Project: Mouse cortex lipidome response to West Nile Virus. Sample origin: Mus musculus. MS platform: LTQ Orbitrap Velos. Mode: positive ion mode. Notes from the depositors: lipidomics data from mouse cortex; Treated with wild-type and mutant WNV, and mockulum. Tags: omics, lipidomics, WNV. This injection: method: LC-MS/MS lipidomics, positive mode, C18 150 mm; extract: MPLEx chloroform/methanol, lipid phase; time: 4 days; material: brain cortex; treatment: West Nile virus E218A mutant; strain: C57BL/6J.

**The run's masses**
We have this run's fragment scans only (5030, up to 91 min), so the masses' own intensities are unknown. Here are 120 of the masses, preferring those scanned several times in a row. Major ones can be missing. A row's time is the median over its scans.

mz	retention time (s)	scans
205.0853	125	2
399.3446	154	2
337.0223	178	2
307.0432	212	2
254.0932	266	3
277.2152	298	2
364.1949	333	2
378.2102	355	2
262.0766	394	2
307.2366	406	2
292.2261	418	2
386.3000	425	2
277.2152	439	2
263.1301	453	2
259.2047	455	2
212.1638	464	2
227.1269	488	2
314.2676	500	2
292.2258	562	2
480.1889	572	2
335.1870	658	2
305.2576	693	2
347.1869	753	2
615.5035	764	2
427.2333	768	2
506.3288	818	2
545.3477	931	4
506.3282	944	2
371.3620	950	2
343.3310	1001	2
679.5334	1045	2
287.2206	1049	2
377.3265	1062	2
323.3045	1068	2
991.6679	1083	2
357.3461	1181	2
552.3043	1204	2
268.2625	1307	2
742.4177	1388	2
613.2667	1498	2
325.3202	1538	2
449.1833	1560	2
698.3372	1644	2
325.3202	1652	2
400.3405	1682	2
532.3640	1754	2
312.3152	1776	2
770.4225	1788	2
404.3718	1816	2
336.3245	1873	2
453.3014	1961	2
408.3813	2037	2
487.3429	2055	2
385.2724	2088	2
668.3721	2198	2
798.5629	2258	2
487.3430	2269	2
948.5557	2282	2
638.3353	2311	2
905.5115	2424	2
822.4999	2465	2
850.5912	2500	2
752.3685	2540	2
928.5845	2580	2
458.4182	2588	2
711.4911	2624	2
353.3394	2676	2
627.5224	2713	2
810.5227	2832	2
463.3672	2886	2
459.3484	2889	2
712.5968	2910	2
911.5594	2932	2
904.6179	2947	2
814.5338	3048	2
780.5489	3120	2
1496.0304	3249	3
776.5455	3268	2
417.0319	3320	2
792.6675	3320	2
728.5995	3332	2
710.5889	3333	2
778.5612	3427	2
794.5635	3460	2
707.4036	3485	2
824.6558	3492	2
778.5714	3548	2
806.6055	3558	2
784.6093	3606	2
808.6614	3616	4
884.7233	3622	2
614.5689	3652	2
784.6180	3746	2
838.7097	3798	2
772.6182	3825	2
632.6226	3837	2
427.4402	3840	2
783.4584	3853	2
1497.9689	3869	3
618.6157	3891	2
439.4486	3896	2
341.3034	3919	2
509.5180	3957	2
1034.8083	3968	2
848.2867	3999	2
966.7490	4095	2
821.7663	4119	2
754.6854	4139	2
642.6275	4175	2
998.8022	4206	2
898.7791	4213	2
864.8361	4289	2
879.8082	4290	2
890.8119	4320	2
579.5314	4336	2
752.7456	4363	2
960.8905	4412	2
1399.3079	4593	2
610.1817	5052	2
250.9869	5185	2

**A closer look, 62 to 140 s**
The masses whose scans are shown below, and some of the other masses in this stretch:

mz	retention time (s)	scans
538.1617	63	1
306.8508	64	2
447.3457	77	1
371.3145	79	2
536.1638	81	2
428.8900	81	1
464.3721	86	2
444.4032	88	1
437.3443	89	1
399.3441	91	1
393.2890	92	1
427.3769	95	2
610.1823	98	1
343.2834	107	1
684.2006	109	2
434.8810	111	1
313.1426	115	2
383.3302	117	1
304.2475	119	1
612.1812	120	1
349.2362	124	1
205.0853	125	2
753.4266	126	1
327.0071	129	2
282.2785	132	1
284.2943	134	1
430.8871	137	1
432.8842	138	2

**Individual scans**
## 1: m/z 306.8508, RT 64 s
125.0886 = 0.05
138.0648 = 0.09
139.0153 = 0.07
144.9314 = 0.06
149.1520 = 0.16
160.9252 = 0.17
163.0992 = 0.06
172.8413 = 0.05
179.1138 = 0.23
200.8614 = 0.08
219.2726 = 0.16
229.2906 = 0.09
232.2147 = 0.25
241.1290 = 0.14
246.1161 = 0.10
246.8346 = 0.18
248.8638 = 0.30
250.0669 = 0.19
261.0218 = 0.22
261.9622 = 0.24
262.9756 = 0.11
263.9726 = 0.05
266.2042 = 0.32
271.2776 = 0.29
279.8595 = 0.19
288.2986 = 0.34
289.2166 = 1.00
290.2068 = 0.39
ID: Reads as inorganic or metal-containing ion. A better scan would help confirm this.

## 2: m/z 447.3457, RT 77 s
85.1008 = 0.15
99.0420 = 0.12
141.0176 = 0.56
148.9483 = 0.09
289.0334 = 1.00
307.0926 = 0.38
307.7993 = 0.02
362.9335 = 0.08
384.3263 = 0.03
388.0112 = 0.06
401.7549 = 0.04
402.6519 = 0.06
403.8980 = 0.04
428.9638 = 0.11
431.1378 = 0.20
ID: Best ion formula, uncertain: C28H47O4+. A better scan would help confirm this. Much of the strong signal is not assigned to this ion.

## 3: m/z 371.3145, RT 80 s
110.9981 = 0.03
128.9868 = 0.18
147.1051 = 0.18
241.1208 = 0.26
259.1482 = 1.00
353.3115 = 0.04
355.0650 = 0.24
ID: The ion is C22H43O4+. A better scan would help confirm this. Much of the strong signal is not assigned to this ion.

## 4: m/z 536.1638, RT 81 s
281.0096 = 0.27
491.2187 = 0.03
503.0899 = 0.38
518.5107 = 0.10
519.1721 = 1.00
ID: Reads as siloxane background ion. A better scan would help confirm this.

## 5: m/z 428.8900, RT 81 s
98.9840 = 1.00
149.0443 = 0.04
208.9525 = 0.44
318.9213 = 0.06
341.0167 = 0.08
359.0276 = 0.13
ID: Likely Tris(1,3-dichloro-2-propyl) phosphate, O=P(OC(CCl)CCl)(OC(CCl)CCl)OC(CCl)CCl or a close isomer (C9H15Cl6O4P, [M+H]+).
Structure candidates for C9H15Cl6O4P [M+H]+, most likely first: Tris(1,3-dichloro-2-propyl) phosphate, O=P(OC(CCl)CCl)(OC(CCl)CCl)OC(CCl)CCl: 40% | other: 60%
Fragment ions: 208.9525: C3H8Cl2O4P+

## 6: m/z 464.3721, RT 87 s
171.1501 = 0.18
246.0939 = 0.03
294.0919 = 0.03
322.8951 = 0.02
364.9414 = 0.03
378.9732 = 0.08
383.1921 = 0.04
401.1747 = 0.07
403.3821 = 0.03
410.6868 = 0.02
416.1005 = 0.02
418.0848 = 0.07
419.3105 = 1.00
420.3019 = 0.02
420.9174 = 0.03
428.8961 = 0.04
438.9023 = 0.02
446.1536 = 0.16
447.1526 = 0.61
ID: Best ion formula, uncertain: C28H50NO4+. A better scan would help confirm this. Much of the strong signal is not assigned to this ion.

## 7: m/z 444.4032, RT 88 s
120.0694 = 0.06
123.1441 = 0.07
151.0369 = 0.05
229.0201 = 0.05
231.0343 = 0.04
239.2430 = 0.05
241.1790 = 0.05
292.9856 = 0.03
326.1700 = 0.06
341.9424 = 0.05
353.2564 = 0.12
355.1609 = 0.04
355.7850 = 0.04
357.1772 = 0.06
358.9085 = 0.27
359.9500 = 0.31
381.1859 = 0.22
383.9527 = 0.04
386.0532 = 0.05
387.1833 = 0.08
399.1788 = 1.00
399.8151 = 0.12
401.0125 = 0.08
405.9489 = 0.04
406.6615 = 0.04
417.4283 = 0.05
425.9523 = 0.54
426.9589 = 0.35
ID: Best ion formula, uncertain: C26H54NO4+. Much of the strong signal is not assigned to this ion.

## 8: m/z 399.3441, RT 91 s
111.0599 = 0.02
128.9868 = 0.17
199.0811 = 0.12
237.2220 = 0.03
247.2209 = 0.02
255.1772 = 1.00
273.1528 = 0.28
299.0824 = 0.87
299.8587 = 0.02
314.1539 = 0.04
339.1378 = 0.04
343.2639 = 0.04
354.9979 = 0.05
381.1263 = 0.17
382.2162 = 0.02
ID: Best ion formula, uncertain: C24H47O4+. A better scan would help confirm this. Much of the strong signal is not assigned to this ion.

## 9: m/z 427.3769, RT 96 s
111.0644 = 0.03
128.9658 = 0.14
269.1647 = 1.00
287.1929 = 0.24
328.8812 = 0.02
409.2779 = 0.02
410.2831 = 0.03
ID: The ion is C26H51O4+. A better scan would help confirm this. Much of the strong signal is not assigned to this ion.

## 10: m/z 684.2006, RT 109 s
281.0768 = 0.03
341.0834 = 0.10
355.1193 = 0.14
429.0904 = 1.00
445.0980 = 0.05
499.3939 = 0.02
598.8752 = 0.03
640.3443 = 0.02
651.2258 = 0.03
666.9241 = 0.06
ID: Reads as siloxane background ion. A better scan would help confirm this.

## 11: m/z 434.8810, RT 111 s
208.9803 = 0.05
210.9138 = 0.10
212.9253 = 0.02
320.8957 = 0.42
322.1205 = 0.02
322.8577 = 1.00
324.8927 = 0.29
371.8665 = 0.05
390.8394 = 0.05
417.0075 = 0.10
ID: Reads as inorganic or metal-containing ion.

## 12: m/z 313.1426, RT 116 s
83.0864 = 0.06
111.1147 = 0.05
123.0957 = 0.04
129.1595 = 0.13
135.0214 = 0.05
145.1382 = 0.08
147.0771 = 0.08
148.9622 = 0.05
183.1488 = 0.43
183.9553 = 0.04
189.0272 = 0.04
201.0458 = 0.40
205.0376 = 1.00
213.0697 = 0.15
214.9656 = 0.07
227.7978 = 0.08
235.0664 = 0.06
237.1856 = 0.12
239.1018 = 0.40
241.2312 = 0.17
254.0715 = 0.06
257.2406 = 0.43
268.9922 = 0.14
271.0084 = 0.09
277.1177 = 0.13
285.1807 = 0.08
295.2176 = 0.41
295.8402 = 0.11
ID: Best ion formula, uncertain: C19H21O4+. A better scan would help confirm this. Much of the strong signal is not assigned to this ion.

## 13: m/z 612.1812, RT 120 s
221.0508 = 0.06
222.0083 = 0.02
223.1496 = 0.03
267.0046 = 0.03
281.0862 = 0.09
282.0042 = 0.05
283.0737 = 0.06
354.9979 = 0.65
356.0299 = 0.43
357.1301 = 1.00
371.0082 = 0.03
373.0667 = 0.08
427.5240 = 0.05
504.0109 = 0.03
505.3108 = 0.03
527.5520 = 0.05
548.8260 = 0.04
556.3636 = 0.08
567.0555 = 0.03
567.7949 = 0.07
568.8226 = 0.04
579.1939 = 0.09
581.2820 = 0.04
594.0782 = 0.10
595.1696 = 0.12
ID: Reads as siloxane background ion. A better scan would help confirm this.

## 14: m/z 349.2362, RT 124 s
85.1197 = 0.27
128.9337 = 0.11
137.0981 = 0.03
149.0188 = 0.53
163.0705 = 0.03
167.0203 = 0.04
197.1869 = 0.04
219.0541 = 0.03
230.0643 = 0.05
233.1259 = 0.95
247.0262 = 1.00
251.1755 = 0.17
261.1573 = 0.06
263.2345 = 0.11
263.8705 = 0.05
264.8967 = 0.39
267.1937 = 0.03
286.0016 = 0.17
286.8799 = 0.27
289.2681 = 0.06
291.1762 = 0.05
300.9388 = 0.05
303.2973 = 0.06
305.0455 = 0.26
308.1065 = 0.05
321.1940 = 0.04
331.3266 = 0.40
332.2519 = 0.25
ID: Best ion formula, uncertain: C21H33O4+. A better scan would help confirm this. Much of the strong signal is not assigned to this ion.

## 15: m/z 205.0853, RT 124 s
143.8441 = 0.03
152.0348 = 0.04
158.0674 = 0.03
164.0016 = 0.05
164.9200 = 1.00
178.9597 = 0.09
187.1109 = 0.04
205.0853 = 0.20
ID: Reads as inorganic or metal-containing ion. A better scan would help confirm this.

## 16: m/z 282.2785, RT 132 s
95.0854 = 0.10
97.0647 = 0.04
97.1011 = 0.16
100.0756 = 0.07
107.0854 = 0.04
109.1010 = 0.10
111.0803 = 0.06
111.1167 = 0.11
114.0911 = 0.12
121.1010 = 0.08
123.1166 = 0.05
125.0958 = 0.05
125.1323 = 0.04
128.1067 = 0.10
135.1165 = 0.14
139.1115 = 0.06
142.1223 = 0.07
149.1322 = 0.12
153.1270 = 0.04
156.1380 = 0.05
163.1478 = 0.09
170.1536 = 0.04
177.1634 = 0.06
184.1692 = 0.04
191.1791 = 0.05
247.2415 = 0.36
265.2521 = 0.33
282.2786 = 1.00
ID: A weak lead: FA 18:1 amide, C18H35NO, [M+H]+.
Fragment ions: 282.2786: C18H36NO+ (precursor) | 265.2521: C18H33O+ (loss of NH3) | 247.2415: C18H31+ (loss of H2O + NH3) | 184.1692: C11H22NO+ (loss of C7H14) | 170.1536: C10H20NO+ (loss of C8H16) | 156.1380: C9H18NO+ (loss of C9H18) | 153.1270: C10H17O+ (loss of C8H19N) | 149.1322: C11H17+ | 142.1223: C8H16NO+ (loss of C10H20) | 139.1115: C9H15O+ (loss of C9H21N) | 135.1165: C10H15+ | 128.1067: C7H14NO+ (loss of C11H22) | 125.1323: C9H17+ (loss of C9H19NO) | 125.0958: C8H13O+ (loss of C10H23N) | 123.1166: C9H15+ (loss of C9H21NO) | 121.1010: C9H13+ | 114.0911: C6H12NO+ (loss of C12H24) | 111.1167: C8H15+ (loss of C10H21NO) | 111.0803: C7H11O+ (loss of C11H25N) | 109.1010: C8H13+ (loss of C10H23NO) | 107.0854: C8H11+ | 100.0756: C5H10NO+ (loss of C13H26) | 97.1011: C7H13+ (loss of C11H23NO) | 97.0647: C6H9O+ (loss of C12H27N) | 95.0854: C7H11+ (loss of C11H25NO)

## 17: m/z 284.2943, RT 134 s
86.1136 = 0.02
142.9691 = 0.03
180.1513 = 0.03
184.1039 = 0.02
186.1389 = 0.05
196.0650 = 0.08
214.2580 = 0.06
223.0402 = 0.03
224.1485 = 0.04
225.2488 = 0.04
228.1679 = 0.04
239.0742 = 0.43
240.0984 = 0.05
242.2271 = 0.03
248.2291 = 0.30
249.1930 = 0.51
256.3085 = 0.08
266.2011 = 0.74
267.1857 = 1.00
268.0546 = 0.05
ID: Best ion formula, uncertain: C18H38NO+. A better scan would help confirm this.

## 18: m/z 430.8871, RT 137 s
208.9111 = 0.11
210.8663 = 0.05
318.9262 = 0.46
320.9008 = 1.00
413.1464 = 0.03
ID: Reads as inorganic or metal-containing ion. A better scan would help confirm this.

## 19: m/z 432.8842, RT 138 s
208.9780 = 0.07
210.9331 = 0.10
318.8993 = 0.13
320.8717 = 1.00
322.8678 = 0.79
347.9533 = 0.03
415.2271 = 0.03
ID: Reads as inorganic or metal-containing ion. A better scan would help confirm this.

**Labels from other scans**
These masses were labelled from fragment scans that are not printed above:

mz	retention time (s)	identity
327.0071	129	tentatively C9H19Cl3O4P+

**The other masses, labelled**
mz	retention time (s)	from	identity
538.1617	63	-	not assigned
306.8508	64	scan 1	probably an inorganic or metal-containing ion
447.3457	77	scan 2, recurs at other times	tentatively C28H47O4+ (the spectrum may be mixed) (perhaps background, or a peak's tail)
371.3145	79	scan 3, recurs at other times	probably C22H43O4+ (the spectrum may be mixed) (perhaps background, or a peak's tail)
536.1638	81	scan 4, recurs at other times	probably a siloxane background ion (perhaps background, or a peak's tail)
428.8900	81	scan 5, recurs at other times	likely Tris(1,3-dichloro-2-propyl) phosphate or an isomer, C9H15Cl6O4P [M+H]+, usually a lab contaminant (perhaps background, or a peak's tail)
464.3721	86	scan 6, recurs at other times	tentatively C28H50NO4+ (the spectrum may be mixed) (perhaps background, or a peak's tail)
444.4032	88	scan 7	tentatively C26H54NO4+ (the spectrum may be mixed)
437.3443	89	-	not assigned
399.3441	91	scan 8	tentatively C24H47O4+ (the spectrum may be mixed)
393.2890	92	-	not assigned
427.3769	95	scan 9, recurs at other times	probably C26H51O4+ (the spectrum may be mixed) (perhaps background, or a peak's tail)
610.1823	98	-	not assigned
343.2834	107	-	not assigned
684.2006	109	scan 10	probably a siloxane background ion
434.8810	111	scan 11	probably an inorganic or metal-containing ion
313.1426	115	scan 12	tentatively C19H21O4+ (the spectrum may be mixed)
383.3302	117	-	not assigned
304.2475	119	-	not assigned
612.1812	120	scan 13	probably a siloxane background ion
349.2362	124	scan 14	tentatively C21H33O4+ (the spectrum may be mixed)
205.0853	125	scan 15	probably an inorganic or metal-containing ion
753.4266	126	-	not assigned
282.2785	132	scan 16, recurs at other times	tentatively FA 18:1 amide, C18H35NO [M+H]+, usually a lab contaminant (perhaps background, or a peak's tail)
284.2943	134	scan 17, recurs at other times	tentatively C18H38NO+ (perhaps background, or a peak's tail)
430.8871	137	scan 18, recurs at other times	probably an inorganic or metal-containing ion (perhaps background, or a peak's tail)
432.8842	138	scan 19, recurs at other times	probably an inorganic or metal-containing ion (perhaps background, or a peak's tail)